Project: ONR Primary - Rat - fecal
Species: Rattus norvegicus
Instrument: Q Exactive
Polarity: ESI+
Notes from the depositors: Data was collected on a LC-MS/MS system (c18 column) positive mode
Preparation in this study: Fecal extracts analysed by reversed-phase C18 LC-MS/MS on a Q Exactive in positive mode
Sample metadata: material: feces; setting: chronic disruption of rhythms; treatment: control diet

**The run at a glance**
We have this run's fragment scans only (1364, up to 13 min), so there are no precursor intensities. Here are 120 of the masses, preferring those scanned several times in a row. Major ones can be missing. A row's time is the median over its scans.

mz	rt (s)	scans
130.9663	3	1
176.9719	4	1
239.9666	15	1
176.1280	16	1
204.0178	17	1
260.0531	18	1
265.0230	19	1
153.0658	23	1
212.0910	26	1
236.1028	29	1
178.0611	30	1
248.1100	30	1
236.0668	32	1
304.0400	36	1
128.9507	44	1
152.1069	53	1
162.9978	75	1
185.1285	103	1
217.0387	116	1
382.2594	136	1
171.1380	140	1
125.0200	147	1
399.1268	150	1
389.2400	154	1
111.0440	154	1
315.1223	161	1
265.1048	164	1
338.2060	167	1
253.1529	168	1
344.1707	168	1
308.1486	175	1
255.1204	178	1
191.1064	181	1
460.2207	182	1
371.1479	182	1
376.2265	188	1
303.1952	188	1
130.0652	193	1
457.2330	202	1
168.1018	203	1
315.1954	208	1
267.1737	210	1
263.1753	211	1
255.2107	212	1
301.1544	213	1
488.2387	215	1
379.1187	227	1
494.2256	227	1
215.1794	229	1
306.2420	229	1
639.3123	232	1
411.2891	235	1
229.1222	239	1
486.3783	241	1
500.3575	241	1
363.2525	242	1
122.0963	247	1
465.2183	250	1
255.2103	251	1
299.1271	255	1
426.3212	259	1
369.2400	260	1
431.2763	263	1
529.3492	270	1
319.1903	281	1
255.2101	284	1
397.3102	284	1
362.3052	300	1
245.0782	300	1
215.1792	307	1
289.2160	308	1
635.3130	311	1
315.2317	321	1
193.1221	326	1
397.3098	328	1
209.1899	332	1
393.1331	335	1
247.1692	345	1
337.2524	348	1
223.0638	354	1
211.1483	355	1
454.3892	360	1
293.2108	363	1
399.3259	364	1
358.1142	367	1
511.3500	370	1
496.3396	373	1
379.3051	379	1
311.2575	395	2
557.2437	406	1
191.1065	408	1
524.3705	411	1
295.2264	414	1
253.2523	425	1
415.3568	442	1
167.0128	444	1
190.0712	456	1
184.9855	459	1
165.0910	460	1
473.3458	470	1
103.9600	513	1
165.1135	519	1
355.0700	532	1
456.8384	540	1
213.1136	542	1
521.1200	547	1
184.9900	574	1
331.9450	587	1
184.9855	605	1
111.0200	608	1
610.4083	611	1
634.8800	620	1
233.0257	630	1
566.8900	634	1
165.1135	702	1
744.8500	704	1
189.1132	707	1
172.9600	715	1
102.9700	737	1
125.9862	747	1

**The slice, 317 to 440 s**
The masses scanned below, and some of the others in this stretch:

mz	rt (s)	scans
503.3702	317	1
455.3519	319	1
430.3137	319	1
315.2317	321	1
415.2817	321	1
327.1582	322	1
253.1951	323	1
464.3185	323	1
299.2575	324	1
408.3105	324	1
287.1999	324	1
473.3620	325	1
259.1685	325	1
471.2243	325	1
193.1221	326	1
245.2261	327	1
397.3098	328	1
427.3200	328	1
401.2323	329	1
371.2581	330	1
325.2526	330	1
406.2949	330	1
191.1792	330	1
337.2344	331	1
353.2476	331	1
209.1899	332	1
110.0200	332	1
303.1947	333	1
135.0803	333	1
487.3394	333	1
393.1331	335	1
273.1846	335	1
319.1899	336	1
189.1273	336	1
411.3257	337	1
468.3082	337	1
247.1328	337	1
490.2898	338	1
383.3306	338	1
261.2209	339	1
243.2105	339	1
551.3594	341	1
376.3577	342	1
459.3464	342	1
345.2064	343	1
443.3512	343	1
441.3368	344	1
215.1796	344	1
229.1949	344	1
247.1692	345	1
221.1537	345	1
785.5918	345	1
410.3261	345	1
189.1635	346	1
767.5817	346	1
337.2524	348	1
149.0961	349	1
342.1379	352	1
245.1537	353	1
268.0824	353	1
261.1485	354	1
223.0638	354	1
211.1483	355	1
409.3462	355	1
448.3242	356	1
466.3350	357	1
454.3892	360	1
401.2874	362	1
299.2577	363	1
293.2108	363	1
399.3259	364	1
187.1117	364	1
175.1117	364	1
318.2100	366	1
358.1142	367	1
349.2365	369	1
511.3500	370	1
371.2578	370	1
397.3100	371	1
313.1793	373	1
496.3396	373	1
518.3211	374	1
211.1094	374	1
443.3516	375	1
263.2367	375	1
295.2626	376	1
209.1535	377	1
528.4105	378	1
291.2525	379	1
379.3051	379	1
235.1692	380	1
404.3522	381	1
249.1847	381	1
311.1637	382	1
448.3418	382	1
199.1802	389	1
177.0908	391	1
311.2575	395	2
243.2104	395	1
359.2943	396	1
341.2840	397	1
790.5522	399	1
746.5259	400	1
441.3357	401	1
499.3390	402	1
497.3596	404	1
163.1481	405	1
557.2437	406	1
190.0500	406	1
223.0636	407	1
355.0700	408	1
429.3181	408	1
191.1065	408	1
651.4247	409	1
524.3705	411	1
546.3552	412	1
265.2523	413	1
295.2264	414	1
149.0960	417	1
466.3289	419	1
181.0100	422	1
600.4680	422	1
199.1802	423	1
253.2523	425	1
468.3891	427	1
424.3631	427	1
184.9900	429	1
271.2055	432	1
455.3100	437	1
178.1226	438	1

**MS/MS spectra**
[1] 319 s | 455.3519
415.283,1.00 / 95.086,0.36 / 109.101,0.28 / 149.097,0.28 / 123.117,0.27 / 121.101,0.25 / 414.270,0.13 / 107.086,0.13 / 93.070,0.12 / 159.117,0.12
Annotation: The ion is C30H47O3+. Estimated probability 0.96.
Annotated peaks:
- 93.070 = C7H9+
- 95.086 = C7H11+
- 107.086 = C8H11+
- 109.101 = C8H13+
- 121.101 = C9H13+
- 123.117 = C9H15+
- 149.097 = C10H13O+
- 159.117 = C12H15+

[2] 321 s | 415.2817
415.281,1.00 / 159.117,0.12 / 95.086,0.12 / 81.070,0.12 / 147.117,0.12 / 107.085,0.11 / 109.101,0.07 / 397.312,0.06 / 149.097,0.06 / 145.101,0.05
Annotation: The ion is C24H40NaO4+. Estimated probability 1.00.
Annotated peaks:
- 81.070 = C6H9+
- 95.086 = C7H11+
- 107.085 = C8H11+
- 109.101 = C8H13+
- 145.101 = C11H13+
- 147.117 = C11H15+
- 149.097 = C10H13O+
- 159.117 = C12H15+
- 415.281 = C24H40NaO4+ (precursor)

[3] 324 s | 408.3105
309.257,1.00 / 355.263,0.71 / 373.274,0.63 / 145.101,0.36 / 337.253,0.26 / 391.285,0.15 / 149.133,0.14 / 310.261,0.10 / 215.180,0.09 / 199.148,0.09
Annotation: Level 3: C24H38O4 | [M+NH4]+ | 12-Ketolithocholic acid or isomer | CC(CCC(=O)O)C1CCC2C3CCC4CC(O)CCC4(C)C3CC(=O)C12C.
Annotated peaks:
- 145.101 = C11H13+
- 149.133 = C11H17+
- 199.148 = C15H19+
- 215.180 = C16H23+
- 309.257 = C23H33+
- 337.253 = C24H33O+
- 355.263 = C24H35O2+ (2 H2O + NH3 lost)
- 373.274 = C24H37O3+ (H2O + NH3 lost)
- 391.285 = C24H39O4+ (NH3 lost)

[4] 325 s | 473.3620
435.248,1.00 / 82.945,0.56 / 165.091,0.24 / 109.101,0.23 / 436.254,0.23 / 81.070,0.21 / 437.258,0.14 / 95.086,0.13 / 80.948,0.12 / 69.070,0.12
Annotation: The ion is C30H49O4+. Much of the strong signal is not assigned to this ion.

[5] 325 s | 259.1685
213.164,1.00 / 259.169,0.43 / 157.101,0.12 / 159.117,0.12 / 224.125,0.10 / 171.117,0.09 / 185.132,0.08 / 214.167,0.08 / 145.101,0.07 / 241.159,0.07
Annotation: The ion is C17H23O2+. Estimated probability 1.00.
Annotated peaks:
- 145.101 = C11H13+
- 157.101 = C12H13+
- 159.117 = C12H15+
- 171.117 = C13H15+ (C4H8O2 lost)
- 185.132 = C14H17+ (C3H6O2 lost)
- 213.164 = C16H21+ (CH2O2 lost)
- 241.159 = C17H21O+ (H2O lost)
- 259.169 = C17H23O2+ (precursor)
Ranked candidates for C17H22O2 [M+H]+:
- 0.10 C=C1CCC2C(OC(=O)C23CC3C)C2C(=C)CCC12
- 0.90 none of these

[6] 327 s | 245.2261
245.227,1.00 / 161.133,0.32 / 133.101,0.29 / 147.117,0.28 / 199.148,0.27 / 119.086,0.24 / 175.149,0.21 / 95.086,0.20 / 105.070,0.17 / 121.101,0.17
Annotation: The ion is C18H29+. Estimated probability 1.00.
Annotated peaks:
- 95.086 = C7H11+
- 105.070 = C8H9+
- 119.086 = C9H11+
- 121.101 = C9H13+
- 133.101 = C10H13+
- 147.117 = C11H15+ (C7H14 lost)
- 161.133 = C12H17+ (C6H12 lost)
- 175.149 = C13H19+ (C5H10 lost)
- 245.227 = C18H29+ (precursor)

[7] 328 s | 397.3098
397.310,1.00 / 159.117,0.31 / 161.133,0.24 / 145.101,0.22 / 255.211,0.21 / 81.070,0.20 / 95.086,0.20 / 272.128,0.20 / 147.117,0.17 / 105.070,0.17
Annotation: Ion C27H41O2+, likely [M+H-2H2O]+ of C27H44O4; structure open. Estimated probability 0.70.
Annotated peaks:
- 81.070 = C6H9+
- 95.086 = C7H11+
- 105.070 = C8H9+
- 145.101 = C11H13+
- 147.117 = C11H15+
- 159.117 = C12H15+
- 161.133 = C12H17+
- 255.211 = C19H27+
- 397.310 = C27H41O2+ (precursor)

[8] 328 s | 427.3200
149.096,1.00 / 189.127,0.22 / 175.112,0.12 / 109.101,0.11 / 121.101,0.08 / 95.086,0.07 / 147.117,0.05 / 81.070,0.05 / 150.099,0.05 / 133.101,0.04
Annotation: The ion is C28H43O3+. Estimated probability 1.00.
Annotated peaks:
- 81.070 = C6H9+
- 95.086 = C7H11+
- 109.101 = C8H13+
- 121.101 = C9H13+
- 133.101 = C10H13+
- 147.117 = C11H15+
- 149.096 = C10H13O+
- 175.112 = C12H15O+
- 189.127 = C13H17O+

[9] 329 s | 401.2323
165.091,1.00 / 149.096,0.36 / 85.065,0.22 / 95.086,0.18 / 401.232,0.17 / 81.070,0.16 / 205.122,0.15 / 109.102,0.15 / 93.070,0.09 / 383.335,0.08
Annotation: The ion is C24H33O5+. Estimated probability 0.95.
Annotated peaks:
- 81.070 = C6H9+
- 85.065 = C5H9O+
- 93.070 = C7H9+
- 95.086 = C7H11+
- 109.102 = C8H13+
- 149.096 = C10H13O+
- 165.091 = C10H13O2+
- 205.122 = C13H17O2+
- 401.232 = C24H33O5+ (precursor)

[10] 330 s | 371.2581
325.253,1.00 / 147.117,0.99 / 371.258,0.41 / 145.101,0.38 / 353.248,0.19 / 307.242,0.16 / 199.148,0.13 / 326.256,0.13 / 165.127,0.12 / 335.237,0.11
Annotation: The ion is C24H35O3+. Estimated probability 1.00.
Annotated peaks:
- 145.101 = C11H13+
- 147.117 = C11H15+
- 165.127 = C11H17O+
- 199.148 = C15H19+
- 307.242 = C23H31+ (CH2O2 + H2O lost)
- 325.253 = C23H33O+ (CH2O2 lost)
- 335.237 = C24H31O+ (2 H2O lost)
- 353.248 = C24H33O2+ (H2O lost)
- 371.258 = C24H35O3+ (precursor)

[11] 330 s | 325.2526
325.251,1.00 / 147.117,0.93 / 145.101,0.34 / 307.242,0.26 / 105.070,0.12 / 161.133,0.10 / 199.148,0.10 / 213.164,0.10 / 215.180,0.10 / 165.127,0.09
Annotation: The ion is C23H33O+. Estimated probability 0.99.
Annotated peaks:
- 105.070 = C8H9+
- 145.101 = C11H13+
- 147.117 = C11H15+
- 161.133 = C12H17+
- 165.127 = C11H17O+
- 199.148 = C15H19+
- 213.164 = C16H21+
- 215.180 = C16H23+
- 307.242 = C23H31+ (H2O lost)
- 325.251 = C23H33O+ (precursor)

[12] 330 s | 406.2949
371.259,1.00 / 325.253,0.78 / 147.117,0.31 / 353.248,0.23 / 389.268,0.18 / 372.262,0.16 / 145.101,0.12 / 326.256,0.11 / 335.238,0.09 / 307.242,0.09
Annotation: The ion is C24H40NO4+. Estimated probability 1.00.
Annotated peaks:
- 145.101 = C11H13+
- 147.117 = C11H15+
- 307.242 = C23H31+
- 325.253 = C23H33O+
- 335.238 = C24H31O+
- 353.248 = C24H33O2+ (2 H2O + NH3 lost)
- 371.259 = C24H35O3+ (H2O + NH3 lost)

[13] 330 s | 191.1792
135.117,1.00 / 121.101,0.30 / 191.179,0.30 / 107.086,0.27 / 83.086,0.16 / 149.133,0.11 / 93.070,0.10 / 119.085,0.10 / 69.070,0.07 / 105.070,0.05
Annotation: The ion is C14H23+. Estimated probability 1.00.
Annotated peaks:
- 69.070 = C5H9+
- 83.086 = C6H11+
- 93.070 = C7H9+ (C7H14 lost)
- 105.070 = C8H9+ (C6H14 lost)
- 107.086 = C8H11+ (C6H12 lost)
- 119.085 = C9H11+ (C5H12 lost)
- 121.101 = C9H13+ (C5H10 lost)
- 135.117 = C10H15+ (C4H8 lost)
- 149.133 = C11H17+ (C3H6 lost)
- 191.179 = C14H23+ (precursor)

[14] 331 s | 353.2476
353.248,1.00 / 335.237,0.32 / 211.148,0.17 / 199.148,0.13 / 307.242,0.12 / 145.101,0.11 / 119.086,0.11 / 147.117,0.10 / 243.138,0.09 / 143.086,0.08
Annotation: The ion is C24H33O2+. Estimated probability 1.00.
Annotated peaks:
- 119.086 = C9H11+
- 143.086 = C11H11+
- 145.101 = C11H13+
- 147.117 = C11H15+
- 199.148 = C15H19+
- 211.148 = C16H19+
- 243.138 = C16H19O2+
- 307.242 = C23H31+ (CH2O2 lost)
- 335.237 = C24H31O+ (H2O lost)
- 353.248 = C24H33O2+ (precursor)

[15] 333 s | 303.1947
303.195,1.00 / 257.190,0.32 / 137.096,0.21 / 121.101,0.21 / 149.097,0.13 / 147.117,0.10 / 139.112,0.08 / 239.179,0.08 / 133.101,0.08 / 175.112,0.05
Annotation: The ion is C19H27O3+. Estimated probability 1.00. Likely class: Prenol lipids.
Annotated peaks:
- 121.101 = C9H13+
- 133.101 = C10H13+
- 137.096 = C9H13O+
- 139.112 = C9H15O+
- 147.117 = C11H15+
- 149.097 = C10H13O+
- 175.112 = C12H15O+
- 239.179 = C18H23+ (CH2O2 + H2O lost)
- 257.190 = C18H25O+ (CH2O2 lost)
- 303.195 = C19H27O3+ (precursor)

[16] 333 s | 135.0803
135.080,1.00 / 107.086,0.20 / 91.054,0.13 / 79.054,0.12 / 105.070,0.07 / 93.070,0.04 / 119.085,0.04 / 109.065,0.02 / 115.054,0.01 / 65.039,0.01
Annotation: The ion is C9H11O+. Possibly formed in the source. Estimated probability 1.00.
Annotated peaks:
- 65.039 = C5H5+ (C4H6O lost)
- 79.054 = C6H7+ (C3H4O lost)
- 91.054 = C7H7+ (C2H4O lost)
- 93.070 = C7H9+ (C2H2O lost)
- 105.070 = C8H9+ (CH2O lost)
- 107.086 = C8H11+ (CO lost)
- 109.065 = C7H9O+ (C2H2 lost)
- 135.080 = C9H11O+ (precursor)

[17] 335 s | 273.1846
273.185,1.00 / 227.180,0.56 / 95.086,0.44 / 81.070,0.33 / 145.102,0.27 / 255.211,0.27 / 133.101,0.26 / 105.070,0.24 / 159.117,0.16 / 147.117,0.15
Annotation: The ion is C18H25O2+. Estimated probability 1.00.
Annotated peaks:
- 81.070 = C6H9+
- 95.086 = C7H11+
- 105.070 = C8H9+
- 133.101 = C10H13+
- 145.102 = C11H13+
- 147.117 = C11H15+
- 159.117 = C12H15+
- 227.180 = C17H23+ (CH2O2 lost)
- 273.185 = C18H25O2+ (precursor)

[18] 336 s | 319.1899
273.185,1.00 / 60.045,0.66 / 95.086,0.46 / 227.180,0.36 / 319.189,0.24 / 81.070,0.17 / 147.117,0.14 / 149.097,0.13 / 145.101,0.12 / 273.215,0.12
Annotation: The ion is C19H27O4+. Estimated probability 0.98.
Annotated peaks:
- 81.070 = C6H9+
- 95.086 = C7H11+
- 145.101 = C11H13+
- 147.117 = C11H15+
- 149.097 = C10H13O+
- 227.180 = C17H23+ (C2H4O4 lost)
- 273.185 = C18H25O2+ (CH2O2 lost)
- 319.189 = C19H27O4+ (precursor)
Ranked candidates for C19H26O4 [M+H]+:
- 0.10 CC1(C(=O)O)CCCC2(C)C3CCC(=CC(=O)O)CC3=CCC12
- 0.03 C=C1CC23CC1CCC2C1CCCC(C)(C(=O)O)C1C3C(=O)O
- 0.87 none of these

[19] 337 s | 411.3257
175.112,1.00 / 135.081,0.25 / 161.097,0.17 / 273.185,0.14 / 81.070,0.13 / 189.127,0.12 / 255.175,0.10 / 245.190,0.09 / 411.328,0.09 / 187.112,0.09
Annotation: The ion is C28H43O2+. Estimated probability 1.00.
Annotated peaks:
- 81.070 = C6H9+
- 135.081 = C9H11O+
- 161.097 = C11H13O+
- 175.112 = C12H15O+
- 187.112 = C13H15O+
- 189.127 = C13H17O+
- 245.190 = C17H25O+
- 255.175 = C18H23O+
- 273.185 = C18H25O2+
- 411.328 = C28H43O2+ (precursor)

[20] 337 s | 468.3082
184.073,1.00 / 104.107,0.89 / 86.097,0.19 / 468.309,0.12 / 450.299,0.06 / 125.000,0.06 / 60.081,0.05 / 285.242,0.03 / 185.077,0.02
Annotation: Level 3: LPC 14:0 | C22H46NO7P | [M+H]+.
Annotated peaks:
- 60.081 = C3H10N+
- 86.097 = C5H12N+
- 104.107 = C5H14NO+
- 125.000 = C2H6O4P+
- 184.073 = C5H15NO4P+
- 450.299 = C22H45NO6P+ (H2O lost)
- 468.309 = C22H47NO7P+ (precursor)

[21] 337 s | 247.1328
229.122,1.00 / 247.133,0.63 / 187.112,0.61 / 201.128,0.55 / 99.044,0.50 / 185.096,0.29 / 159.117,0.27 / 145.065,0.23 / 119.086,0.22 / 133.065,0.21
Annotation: The ion is C15H19O3+. Estimated probability 1.00.
Annotated peaks:
- 99.044 = C5H7O2+
- 119.086 = C9H11+
- 133.065 = C9H9O+
- 145.065 = C10H9O+
- 159.117 = C12H15+ (C3H4O3 lost)
- 185.096 = C13H13O+ (C2H6O2 lost)
- 187.112 = C13H15O+ (C2H4O2 lost)
- 201.128 = C14H17O+ (CH2O2 lost)
- 229.122 = C15H17O2+ (H2O lost)
- 247.133 = C15H19O3+ (precursor)

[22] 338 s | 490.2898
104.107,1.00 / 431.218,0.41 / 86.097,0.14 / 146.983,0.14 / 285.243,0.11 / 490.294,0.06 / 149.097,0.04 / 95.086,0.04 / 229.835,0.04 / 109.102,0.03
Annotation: Comes out with scan 20, and the two masses fit one molecule, C22H46NO7P, as [M+H]+ there and [M+Na]+ here. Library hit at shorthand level: LPC 14:0 | C22H46NO7P | [M+Na]+. Branching and the place of the chain on the backbone are not determined.
Annotated peaks:
- 86.097 = C5H12N+
- 104.107 = C5H14NO+
- 146.983 = C2H5NaO4P+
- 285.243 = C17H33O3+
- 431.218 = C19H37NaO7P+ (C3H9N lost)
- 490.294 = C22H46NNaO7P+ (precursor)

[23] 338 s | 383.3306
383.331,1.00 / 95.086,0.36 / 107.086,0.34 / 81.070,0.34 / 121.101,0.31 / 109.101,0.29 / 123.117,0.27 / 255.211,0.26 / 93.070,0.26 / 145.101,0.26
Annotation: The ion is C27H43O+. Estimated probability 1.00.
Annotated peaks:
- 81.070 = C6H9+
- 93.070 = C7H9+
- 95.086 = C7H11+
- 107.086 = C8H11+
- 109.101 = C8H13+
- 121.101 = C9H13+
- 123.117 = C9H15+
- 145.101 = C11H13+
- 255.211 = C19H27+
- 383.331 = C27H43O+ (precursor)

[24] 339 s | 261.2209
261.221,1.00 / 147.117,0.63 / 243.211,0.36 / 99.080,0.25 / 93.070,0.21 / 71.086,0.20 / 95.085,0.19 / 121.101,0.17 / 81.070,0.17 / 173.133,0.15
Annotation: The ion is C18H29O+. Estimated probability 1.00.
Annotated peaks:
- 71.086 = C5H11+
- 81.070 = C6H9+
- 93.070 = C7H9+
- 95.085 = C7H11+
- 99.080 = C6H11O+
- 121.101 = C9H13+
- 147.117 = C11H15+
- 173.133 = C13H17+ (C5H12O lost)
- 243.211 = C18H27+ (H2O lost)
- 261.221 = C18H29O+ (precursor)

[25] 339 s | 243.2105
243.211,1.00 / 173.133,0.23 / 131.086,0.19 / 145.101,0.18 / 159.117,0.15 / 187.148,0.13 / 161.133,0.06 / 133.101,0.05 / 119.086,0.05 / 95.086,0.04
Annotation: The ion is C18H27+. Estimated probability 1.00.
Annotated peaks:
- 95.086 = C7H11+
- 119.086 = C9H11+
- 131.086 = C10H11+
- 133.101 = C10H13+
- 145.101 = C11H13+ (C7H14 lost)
- 159.117 = C12H15+ (C6H12 lost)
- 161.133 = C12H17+ (C6H10 lost)
- 173.133 = C13H17+ (C5H10 lost)
- 187.148 = C14H19+ (C4H8 lost)
- 243.211 = C18H27+ (precursor)

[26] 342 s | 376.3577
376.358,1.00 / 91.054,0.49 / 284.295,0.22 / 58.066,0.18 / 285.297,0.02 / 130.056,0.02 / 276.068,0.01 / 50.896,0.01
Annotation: Ion C25H46NO+, likely [M]+ of C25H46NO; structure open. Estimated probability 0.97.
Annotated peaks:
- 58.066 = C3H8N+
- 91.054 = C7H7+
- 284.295 = C18H38NO+ (C7H8 lost)
- 376.358 = C25H46NO+ (precursor)
Ranked candidates for C25H46NO [M]+:
- 0.18 C[N+](C)(CCCCCCCCCCCCCCCCO)Cc1ccccc1 (in silico)
- 0.82 none of these

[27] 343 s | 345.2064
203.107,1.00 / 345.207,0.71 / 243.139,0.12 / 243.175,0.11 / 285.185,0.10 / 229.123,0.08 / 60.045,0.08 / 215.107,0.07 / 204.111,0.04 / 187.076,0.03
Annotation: Ion C21H29O4+, likely [M+H]+ of C21H28O4; structure open. Estimated probability 0.99.
Annotated peaks:
- 203.107 = C13H15O2+
- 215.107 = C14H15O2+
- 229.123 = C15H17O2+
- 243.139 = C16H19O2+
- 243.175 = C17H23O+
- 285.185 = C19H25O2+ (C2H4O2 lost)
- 345.207 = C21H29O4+ (precursor)
Ranked candidates for C21H28O4 [M+H]+:
- 0.13 COC(=O)C1(C)CCCC2(C)c3cc(O)c(C(C)C)cc3C(=O)CC12
- 0.10 COC(=O)C1(C)CCCC2(C)c3cc(OC)c(C(C)=O)cc3CCC12
- 0.05 COC(=O)C1(C)CCCC2(C)c3ccc(C(C)C)cc3OC(=O)CC12
- 0.72 none of these

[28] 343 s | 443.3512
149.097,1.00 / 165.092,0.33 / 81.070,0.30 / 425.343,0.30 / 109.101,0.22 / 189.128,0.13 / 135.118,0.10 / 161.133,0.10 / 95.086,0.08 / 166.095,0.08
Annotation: The ion is C29H47O3+. Estimated probability 0.99. Likely class: Prenol lipids.
Annotated peaks:
- 81.070 = C6H9+
- 95.086 = C7H11+
- 109.101 = C8H13+
- 149.097 = C10H13O+
- 161.133 = C12H17+
- 165.092 = C10H13O2+
- 189.128 = C13H17O+
- 425.343 = C29H45O2+ (H2O lost)

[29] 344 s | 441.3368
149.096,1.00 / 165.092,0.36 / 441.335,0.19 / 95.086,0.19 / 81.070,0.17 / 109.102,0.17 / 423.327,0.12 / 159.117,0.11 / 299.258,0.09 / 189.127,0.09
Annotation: The ion is C29H45O3+. Estimated probability 1.00.
Annotated peaks:
- 81.070 = C6H9+
- 95.086 = C7H11+
- 109.102 = C8H13+
- 149.096 = C10H13O+
- 159.117 = C12H15+
- 165.092 = C10H13O2+
- 189.127 = C13H17O+
- 299.258 = C18H35O3+
- 423.327 = C29H43O2+ (H2O lost)
- 441.335 = C29H45O3+ (precursor)

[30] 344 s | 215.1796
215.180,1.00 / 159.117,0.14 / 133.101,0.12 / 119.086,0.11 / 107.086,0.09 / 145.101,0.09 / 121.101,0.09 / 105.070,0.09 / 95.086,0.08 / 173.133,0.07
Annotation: The ion is C16H23+. Estimated probability 1.00.
Annotated peaks:
- 95.086 = C7H11+
- 105.070 = C8H9+
- 107.086 = C8H11+
- 119.086 = C9H11+ (C7H12 lost)
- 121.101 = C9H13+ (C7H10 lost)
- 133.101 = C10H13+ (C6H10 lost)
- 145.101 = C11H13+ (C5H10 lost)
- 159.117 = C12H15+ (C4H8 lost)
- 173.133 = C13H17+ (C3H6 lost)
- 215.180 = C16H23+ (precursor)

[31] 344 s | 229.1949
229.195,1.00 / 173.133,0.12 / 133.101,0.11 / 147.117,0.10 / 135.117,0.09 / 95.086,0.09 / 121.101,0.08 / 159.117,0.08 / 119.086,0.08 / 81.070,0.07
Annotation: The ion is C17H25+. Estimated probability 0.99.
Annotated peaks:
- 81.070 = C6H9+
- 95.086 = C7H11+
- 119.086 = C9H11+
- 121.101 = C9H13+
- 133.101 = C10H13+ (C7H12 lost)
- 135.117 = C10H15+ (C7H10 lost)
- 147.117 = C11H15+ (C6H10 lost)
- 159.117 = C12H15+ (C5H10 lost)
- 173.133 = C13H17+ (C4H8 lost)
- 229.195 = C17H25+ (precursor)

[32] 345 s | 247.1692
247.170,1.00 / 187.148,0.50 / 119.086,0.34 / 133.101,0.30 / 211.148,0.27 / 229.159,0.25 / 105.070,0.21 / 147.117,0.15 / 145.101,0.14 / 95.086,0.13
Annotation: The ion is C16H23O2+. Estimated probability 1.00.
Annotated peaks:
- 95.086 = C7H11+
- 105.070 = C8H9+
- 119.086 = C9H11+
- 133.101 = C10H13+
- 145.101 = C11H13+
- 147.117 = C11H15+
- 187.148 = C14H19+ (C2H4O2 lost)
- 211.148 = C16H19+ (2 H2O lost)
- 229.159 = C16H21O+ (H2O lost)
- 247.170 = C16H23O2+ (precursor)

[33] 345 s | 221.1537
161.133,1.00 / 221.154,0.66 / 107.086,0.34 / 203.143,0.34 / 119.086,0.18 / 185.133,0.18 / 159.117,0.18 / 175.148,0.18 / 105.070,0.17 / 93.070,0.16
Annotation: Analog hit: Walleminone | C=C1CC(O)C(O)C(C)C(=O)CC2C1CC2(C)C | [M+H-H2O]+ | delta -14.0157 | -CH2. Ion formula C14H21O2+. The scaffold is a hypothesis.
Annotated peaks:
- 93.070 = C7H9+
- 105.070 = C8H9+
- 107.086 = C8H11+
- 119.086 = C9H11+
- 159.117 = C12H15+ (C2H6O2 lost)
- 161.133 = C12H17+ (C2H4O2 lost)
- 175.148 = C13H19+ (CH2O2 lost)
- 185.133 = C14H17+ (2 H2O lost)
- 203.143 = C14H19O+ (H2O lost)
- 221.154 = C14H21O2+ (precursor)

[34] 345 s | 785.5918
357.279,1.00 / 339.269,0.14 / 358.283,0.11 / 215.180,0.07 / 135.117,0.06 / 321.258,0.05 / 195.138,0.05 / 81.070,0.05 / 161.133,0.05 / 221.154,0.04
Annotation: The ion is C48H81O8+. Estimated probability 1.00. Likely class: Steroids and steroid derivatives.
Annotated peaks:
- 81.070 = C6H9+
- 135.117 = C10H15+
- 161.133 = C12H17+
- 195.138 = C12H19O2+
- 215.180 = C16H23+
- 221.154 = C14H21O2+
- 321.258 = C24H33+
- 339.269 = C24H35O+
- 357.279 = C24H37O2+

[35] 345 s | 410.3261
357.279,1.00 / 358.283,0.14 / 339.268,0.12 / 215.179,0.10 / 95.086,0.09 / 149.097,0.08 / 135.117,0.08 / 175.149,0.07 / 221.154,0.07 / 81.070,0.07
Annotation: [M+NH4]+ of Deoxycholic acid (C24H40O4); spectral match. CC(CCC(=O)O)C1CCC2C3CCC4CC(O)CCC4(C)C3CC(O)C12C The isomer ChenoDeoxyCholic acid (CC(CCC(=O)O)C1CCC2C3C(O)CC4CC(O)CCC4(C)C3CCC12C) fits about as well.
Annotated peaks:
- 81.070 = C6H9+
- 95.086 = C7H11+
- 135.117 = C10H15+
- 175.149 = C13H19+
- 215.179 = C16H23+
- 221.154 = C14H21O2+
- 339.268 = C24H35O+
- 357.279 = C24H37O2+ (2 H2O + NH3 lost)

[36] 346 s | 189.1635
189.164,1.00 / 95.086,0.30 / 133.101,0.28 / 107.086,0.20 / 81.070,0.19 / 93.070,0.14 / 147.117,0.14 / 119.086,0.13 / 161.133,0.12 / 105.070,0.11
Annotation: The ion is C14H21+. Estimated probability 1.00.
Annotated peaks:
- 81.070 = C6H9+
- 93.070 = C7H9+ (C7H12 lost)
- 95.086 = C7H11+ (C7H10 lost)
- 105.070 = C8H9+ (C6H12 lost)
- 107.086 = C8H11+ (C6H10 lost)
- 119.086 = C9H11+ (C5H10 lost)
- 133.101 = C10H13+ (C4H8 lost)
- 147.117 = C11H15+ (C3H6 lost)
- 161.133 = C12H17+ (C2H4 lost)
- 189.164 = C14H21+ (precursor)

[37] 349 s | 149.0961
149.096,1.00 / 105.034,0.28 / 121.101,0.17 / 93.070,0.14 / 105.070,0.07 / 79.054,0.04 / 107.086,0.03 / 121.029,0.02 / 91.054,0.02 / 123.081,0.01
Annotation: The ion is C10H13O+. Estimated probability 1.00.
Annotated peaks:
- 79.054 = C6H7+ (C4H6O lost)
- 91.054 = C7H7+ (C3H6O lost)
- 93.070 = C7H9+ (C3H4O lost)
- 105.034 = C7H5O+ (C3H8 lost)
- 105.070 = C8H9+ (C2H4O lost)
- 107.086 = C8H11+ (C2H2O lost)
- 121.101 = C9H13+ (CO lost)
- 149.096 = C10H13O+ (precursor)

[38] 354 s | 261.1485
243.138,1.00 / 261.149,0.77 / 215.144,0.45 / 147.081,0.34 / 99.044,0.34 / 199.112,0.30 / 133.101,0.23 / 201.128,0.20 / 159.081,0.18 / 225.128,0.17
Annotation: Ion C16H21O3+, likely [M+H]+ of C16H20O3; structure open. Estimated probability 0.81.
Annotated peaks:
- 99.044 = C5H7O2+
- 133.101 = C10H13+
- 147.081 = C10H11O+
- 159.081 = C11H11O+
- 199.112 = C14H15O+ (C2H6O2 lost)
- 201.128 = C14H17O+ (C2H4O2 lost)
- 215.144 = C15H19O+ (CH2O2 lost)
- 225.128 = C16H17O+ (2 H2O lost)
- 243.138 = C16H19O2+ (H2O lost)
- 261.149 = C16H21O3+ (precursor)
Ranked candidates:
- 0.05 CC(O)C=CC1C=CC(=O)C1=CCCCCCC(=O)O as [M+H-H2O]+
- 0.05 CC=CCC1C=CC(=O)C1=CCC1CCCC(=O)O1 as [M+H]+
- 0.90 none of these

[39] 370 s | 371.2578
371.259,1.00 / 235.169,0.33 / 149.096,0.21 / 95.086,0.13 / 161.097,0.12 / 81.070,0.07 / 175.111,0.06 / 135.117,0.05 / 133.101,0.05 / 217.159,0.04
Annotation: The ion is C24H35O3+. Estimated probability 1.00.
Annotated peaks:
- 81.070 = C6H9+
- 95.086 = C7H11+
- 133.101 = C10H13+
- 135.117 = C10H15+
- 149.096 = C10H13O+
- 161.097 = C11H13O+
- 175.111 = C12H15O+
- 217.159 = C15H21O+
- 235.169 = C15H23O2+
- 371.259 = C24H35O3+ (precursor)

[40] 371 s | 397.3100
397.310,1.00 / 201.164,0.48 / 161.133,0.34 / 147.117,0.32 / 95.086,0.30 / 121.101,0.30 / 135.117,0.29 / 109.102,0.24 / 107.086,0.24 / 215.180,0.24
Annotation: The ion is C27H41O2+. Estimated probability 0.99.
Annotated peaks:
- 95.086 = C7H11+
- 107.086 = C8H11+
- 109.102 = C8H13+
- 121.101 = C9H13+
- 135.117 = C10H15+
- 147.117 = C11H15+
- 161.133 = C12H17+
- 201.164 = C15H21+
- 215.180 = C16H23+
- 397.310 = C27H41O2+ (precursor)

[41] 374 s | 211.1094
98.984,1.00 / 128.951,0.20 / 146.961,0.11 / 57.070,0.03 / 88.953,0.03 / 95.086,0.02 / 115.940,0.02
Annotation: Ion C8H20O4P+, likely [M+H]+ of C8H19O4P; structure open. Estimated probability 0.97. Likely class: Organic phosphoric acids and derivatives.
Annotated peaks:
- 98.984 = H4O4P+
Ranked candidates for C8H19O4P [M+H]+:
- 0.28 Di-n-butyl phosphate, CCCCOP(=O)(O)OCCCC
- 0.03 Octyl dihydrogen phosphate, CCCCCCCCOP(=O)(O)O
- 0.69 none of these

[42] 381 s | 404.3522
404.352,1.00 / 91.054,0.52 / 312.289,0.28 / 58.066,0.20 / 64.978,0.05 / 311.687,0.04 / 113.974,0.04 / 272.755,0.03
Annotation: Ion C26H46NO2+, likely [M]+ of C26H46NO2; structure open. Estimated probability 0.92.
Annotated peaks:
- 58.066 = C3H8N+
- 91.054 = C7H7+
- 312.289 = C19H38NO2+ (C7H8 lost)
- 404.352 = C26H46NO2+ (precursor)

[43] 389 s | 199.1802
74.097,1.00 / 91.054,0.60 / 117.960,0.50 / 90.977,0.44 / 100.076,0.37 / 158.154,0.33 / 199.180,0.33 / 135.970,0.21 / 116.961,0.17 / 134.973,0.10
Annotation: The ion is C11H23N2O+. Estimated probability 0.96.
Annotated peaks:
- 74.097 = C4H12N+
- 91.054 = C7H7+
- 100.076 = C5H10NO+ (C6H13N lost)
- 158.154 = C9H20NO+ (C2H3N lost)
- 199.180 = C11H23N2O+ (precursor)

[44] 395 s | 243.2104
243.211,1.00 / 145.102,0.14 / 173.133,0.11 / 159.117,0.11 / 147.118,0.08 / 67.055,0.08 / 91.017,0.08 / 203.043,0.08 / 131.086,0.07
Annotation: The ion is C18H27+. Estimated probability 0.99.
Annotated peaks:
- 67.055 = C5H7+
- 131.086 = C10H11+
- 145.102 = C11H13+ (C7H14 lost)
- 147.118 = C11H15+ (C7H12 lost)
- 159.117 = C12H15+ (C6H12 lost)
- 173.133 = C13H17+ (C5H10 lost)
- 243.211 = C18H27+ (precursor)
Ranked candidates for C18H26 [M+H]+:
- 0.13 octadeca-8,10-dien-6,12-diyne, CCCCCC#CC=CC=CC#CCCCCC
- 0.03 1,1,4a,6-tetramethyl-2,3,4,9,10,10a-hexahydrophenanthrene, Cc1ccc2c(c1)C1(C)CCCC(C)(C)C1CC2
- 0.84 none of these

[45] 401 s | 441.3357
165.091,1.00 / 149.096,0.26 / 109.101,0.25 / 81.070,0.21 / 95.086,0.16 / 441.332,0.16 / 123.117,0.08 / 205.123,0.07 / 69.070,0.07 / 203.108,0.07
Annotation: The ion is C29H45O3+. Estimated probability 1.00.
Annotated peaks:
- 69.070 = C5H9+
- 81.070 = C6H9+
- 95.086 = C7H11+
- 109.101 = C8H13+
- 123.117 = C9H15+
- 149.096 = C10H13O+
- 165.091 = C10H13O2+
- 203.108 = C13H15O2+
- 205.123 = C13H17O2+
- 441.332 = C29H45O3+ (precursor)

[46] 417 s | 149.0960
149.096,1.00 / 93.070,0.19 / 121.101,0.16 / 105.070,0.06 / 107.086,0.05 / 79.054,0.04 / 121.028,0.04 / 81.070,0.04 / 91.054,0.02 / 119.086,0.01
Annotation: The ion is C10H13O+. Estimated probability 1.00.
Annotated peaks:
- 79.054 = C6H7+ (C4H6O lost)
- 81.070 = C6H9+ (C4H4O lost)
- 91.054 = C7H7+ (C3H6O lost)
- 93.070 = C7H9+ (C3H4O lost)
- 105.070 = C8H9+ (C2H4O lost)
- 107.086 = C8H11+ (C2H2O lost)
- 119.086 = C9H11+ (CH2O lost)
- 121.101 = C9H13+ (CO lost)
- 149.096 = C10H13O+ (precursor)

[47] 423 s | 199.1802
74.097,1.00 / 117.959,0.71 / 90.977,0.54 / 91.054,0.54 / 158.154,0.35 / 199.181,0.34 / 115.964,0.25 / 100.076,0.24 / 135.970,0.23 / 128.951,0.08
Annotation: The ion is C11H23N2O+. Estimated probability 0.96.
Annotated peaks:
- 74.097 = C4H12N+
- 91.054 = C7H7+
- 100.076 = C5H10NO+ (C6H13N lost)
- 158.154 = C9H20NO+ (C2H3N lost)
- 199.181 = C11H23N2O+ (precursor)

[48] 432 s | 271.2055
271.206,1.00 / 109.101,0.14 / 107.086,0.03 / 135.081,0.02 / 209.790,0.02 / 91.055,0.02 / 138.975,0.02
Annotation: The ion is C19H27O+. Estimated probability 0.93.
Annotated peaks:
- 91.055 = C7H7+
- 107.086 = C8H11+
- 109.101 = C8H13+
- 135.081 = C9H11O+
- 271.206 = C19H27O+ (precursor)
Ranked candidates:
- 0.22 COc1cc2c(cc1C)CCC1C(=CCCC1(C)C)C2 as [M+H]+
- 0.12 CC12CCC3C(=C1C=CC2=O)CCC1CCCCC13C as [M+H]+
- 0.08 CC(C)c1ccc2c(c1)C(O)CC1C(C)(O)CCCC21C as [M+H-H2O]+
- 0.58 none of these

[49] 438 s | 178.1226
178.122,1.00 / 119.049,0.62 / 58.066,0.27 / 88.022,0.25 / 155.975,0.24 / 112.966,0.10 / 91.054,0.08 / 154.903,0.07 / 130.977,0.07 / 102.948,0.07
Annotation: The ion is C11H16NO+. Estimated probability 1.00.
Annotated peaks:
- 58.066 = C3H8N+
- 91.054 = C7H7+ (C4H9NO lost)
- 119.049 = C8H7O+ (C3H9N lost)
- 178.122 = C11H16NO+ (precursor)
Ranked candidates for C11H16NO [M]+:
- 0.23 trimethyl(phenacyl)azanium, C[N+](C)(C)CC(=O)c1ccccc1
- 0.18 (3-formylphenyl)methyl-trimethylazanium, C[N+](C)(C)Cc1cccc(C=O)c1
- 0.17 (2-formylphenyl)methyl-trimethylazanium, C[N+](C)(C)Cc1ccccc1C=O
- 0.04 (4-formylphenyl)methyl-trimethylazanium, C[N+](C)(C)Cc1ccc(C=O)cc1
- 0.38 none of these

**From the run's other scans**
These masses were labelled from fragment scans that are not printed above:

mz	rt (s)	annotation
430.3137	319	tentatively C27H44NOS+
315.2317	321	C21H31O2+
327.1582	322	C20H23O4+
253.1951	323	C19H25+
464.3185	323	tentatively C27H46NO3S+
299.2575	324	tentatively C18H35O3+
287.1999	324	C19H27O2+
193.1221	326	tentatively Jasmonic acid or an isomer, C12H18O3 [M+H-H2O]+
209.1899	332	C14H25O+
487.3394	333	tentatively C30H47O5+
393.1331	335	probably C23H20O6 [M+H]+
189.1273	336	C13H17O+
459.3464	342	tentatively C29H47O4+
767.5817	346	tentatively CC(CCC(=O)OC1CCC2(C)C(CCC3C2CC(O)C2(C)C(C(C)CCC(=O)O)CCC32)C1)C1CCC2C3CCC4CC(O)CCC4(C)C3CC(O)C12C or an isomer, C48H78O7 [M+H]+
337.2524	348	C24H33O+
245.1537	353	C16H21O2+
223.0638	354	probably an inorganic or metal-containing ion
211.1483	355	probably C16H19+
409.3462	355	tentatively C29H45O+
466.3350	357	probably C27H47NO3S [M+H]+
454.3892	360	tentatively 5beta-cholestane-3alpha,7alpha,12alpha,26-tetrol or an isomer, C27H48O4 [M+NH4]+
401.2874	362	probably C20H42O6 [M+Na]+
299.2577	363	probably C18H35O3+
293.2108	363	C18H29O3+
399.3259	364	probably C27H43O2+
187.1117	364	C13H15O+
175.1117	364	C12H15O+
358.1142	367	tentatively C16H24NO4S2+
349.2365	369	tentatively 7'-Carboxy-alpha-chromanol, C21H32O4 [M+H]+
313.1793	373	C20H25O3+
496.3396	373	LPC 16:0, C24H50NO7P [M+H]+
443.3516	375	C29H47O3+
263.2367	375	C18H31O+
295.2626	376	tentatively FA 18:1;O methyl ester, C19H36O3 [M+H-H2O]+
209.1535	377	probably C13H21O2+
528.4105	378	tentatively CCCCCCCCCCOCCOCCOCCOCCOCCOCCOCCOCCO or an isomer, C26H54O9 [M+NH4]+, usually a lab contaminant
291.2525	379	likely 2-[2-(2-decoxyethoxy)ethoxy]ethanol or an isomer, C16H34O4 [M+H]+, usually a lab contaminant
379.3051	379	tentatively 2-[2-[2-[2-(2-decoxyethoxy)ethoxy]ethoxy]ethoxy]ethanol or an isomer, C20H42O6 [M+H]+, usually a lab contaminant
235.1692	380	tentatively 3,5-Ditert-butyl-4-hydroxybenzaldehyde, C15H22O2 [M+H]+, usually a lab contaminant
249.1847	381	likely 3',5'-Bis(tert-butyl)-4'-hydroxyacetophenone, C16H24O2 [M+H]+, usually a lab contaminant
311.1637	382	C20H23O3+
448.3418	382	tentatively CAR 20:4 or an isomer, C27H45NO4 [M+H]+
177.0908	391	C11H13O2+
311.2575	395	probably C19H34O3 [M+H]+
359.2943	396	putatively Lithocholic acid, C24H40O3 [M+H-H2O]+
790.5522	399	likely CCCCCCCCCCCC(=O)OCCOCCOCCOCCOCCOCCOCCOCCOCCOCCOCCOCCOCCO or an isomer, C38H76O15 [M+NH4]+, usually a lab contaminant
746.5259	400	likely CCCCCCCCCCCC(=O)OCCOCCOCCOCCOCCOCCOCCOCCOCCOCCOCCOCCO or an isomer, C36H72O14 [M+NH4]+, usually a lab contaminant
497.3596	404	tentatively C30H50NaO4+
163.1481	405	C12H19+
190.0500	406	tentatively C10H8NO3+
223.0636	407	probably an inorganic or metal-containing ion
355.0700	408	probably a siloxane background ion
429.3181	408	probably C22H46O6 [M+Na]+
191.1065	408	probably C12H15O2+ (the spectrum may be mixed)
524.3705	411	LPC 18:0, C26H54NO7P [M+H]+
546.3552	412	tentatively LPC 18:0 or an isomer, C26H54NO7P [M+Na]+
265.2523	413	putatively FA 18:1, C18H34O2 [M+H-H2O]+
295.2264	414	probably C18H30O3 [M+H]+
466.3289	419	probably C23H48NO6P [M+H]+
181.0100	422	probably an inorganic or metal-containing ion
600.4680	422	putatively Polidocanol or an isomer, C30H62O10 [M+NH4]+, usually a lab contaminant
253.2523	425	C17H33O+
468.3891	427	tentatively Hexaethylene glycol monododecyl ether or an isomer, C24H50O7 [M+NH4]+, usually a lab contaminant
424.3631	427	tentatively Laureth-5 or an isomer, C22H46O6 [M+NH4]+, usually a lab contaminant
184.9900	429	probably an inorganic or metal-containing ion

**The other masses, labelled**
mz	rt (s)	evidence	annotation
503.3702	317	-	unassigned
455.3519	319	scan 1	C30H47O3+
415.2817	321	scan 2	C24H40NaO4+
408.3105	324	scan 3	tentatively 12-Ketolithocholic acid or an isomer, C24H38O4 [M+NH4]+
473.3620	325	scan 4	probably C30H49O4+ (the spectrum may be mixed)
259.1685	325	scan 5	C17H23O2+
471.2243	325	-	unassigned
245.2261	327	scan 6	C18H29+
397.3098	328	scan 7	probably C27H44O4 [M+H-2H2O]+
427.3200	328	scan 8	C28H43O3+
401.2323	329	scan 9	C24H33O5+
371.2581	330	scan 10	C24H35O3+
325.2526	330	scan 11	C23H33O+
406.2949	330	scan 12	C24H40NO4+
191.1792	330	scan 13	C14H23+
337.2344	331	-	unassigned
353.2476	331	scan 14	C24H33O2+
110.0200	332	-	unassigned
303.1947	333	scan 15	C19H27O3+
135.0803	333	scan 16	C9H11O+
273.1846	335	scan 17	C18H25O2+
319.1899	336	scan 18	C19H27O4+
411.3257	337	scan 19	C28H43O2+
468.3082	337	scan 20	LPC 14:0, C22H46NO7P [M+H]+
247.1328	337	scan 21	C15H19O3+
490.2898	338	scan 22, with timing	probably [M+Na]+ of the molecule that gives 468.3082 (LPC 14:0)
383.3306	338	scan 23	C27H43O+
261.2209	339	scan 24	C18H29O+
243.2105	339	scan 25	C18H27+
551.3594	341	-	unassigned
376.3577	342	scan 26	probably C25H46NO [M]+
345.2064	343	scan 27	probably C21H28O4 [M+H]+
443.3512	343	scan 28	C29H47O3+
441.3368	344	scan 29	C29H45O3+
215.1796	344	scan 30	C16H23+
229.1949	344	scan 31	C17H25+
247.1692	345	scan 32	C16H23O2+
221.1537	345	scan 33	C14H21O2+
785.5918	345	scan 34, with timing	probably [2M+H]+ of the molecule that gives 410.3261 (putatively Deoxycholic acid or an isomer)
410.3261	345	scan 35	putatively Deoxycholic acid or an isomer, C24H40O4 [M+NH4]+
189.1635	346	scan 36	C14H21+
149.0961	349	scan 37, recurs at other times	C10H13O+ (perhaps background, or a peak's tail)
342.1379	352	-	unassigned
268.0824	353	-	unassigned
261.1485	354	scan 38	probably C16H20O3 [M+H]+
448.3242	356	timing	probably [M+H-H2O]+ of the molecule that gives 466.3350 (C27H47NO3S)
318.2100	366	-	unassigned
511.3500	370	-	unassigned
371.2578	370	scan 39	C24H35O3+
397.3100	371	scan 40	C27H41O2+
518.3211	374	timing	probably [M+Na]+ of the molecule that gives 496.3396 (LPC 16:0)
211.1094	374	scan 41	probably C8H19O4P [M+H]+
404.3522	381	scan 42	probably C26H46NO2 [M]+
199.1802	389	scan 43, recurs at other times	C11H23N2O+ (perhaps background, or a peak's tail)
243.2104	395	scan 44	C18H27+
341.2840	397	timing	probably [M+H-2H2O]+ of the molecule that gives 359.2943 (putatively Lithocholic acid)
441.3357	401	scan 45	C29H45O3+
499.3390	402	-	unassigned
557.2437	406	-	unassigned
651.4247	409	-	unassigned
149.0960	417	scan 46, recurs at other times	C10H13O+ (perhaps background, or a peak's tail)
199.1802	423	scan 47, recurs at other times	C11H23N2O+ (perhaps background, or a peak's tail)
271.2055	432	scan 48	C19H27O+
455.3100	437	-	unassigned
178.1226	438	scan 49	C11H16NO+

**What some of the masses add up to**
- At 337 s, 2 masses probably come from one molecule, LPC 14:0 (C22H46NO7P): 468.3082 [M+H]+ and 490.2898 [M+Na]+.
- At 345 s, 2 masses probably come from one molecule, putatively Deoxycholic acid or an isomer (C24H40O4): 410.3261 [M+NH4]+ and 785.5918 [2M+H]+.
- At 357 s, 2 masses probably come from one molecule, C27H47NO3S: 466.3350 [M+H]+ and 448.3242 [M+H-H2O]+.
- At 373 s, 2 masses probably come from one molecule, LPC 16:0 (C24H50NO7P): 496.3396 [M+H]+ and 518.3211 [M+Na]+.
- At 396 s, 2 masses probably come from one molecule, putatively Lithocholic acid (C24H40O3): 359.2943 [M+H-H2O]+ and 341.2840 [M+H-2H2O]+.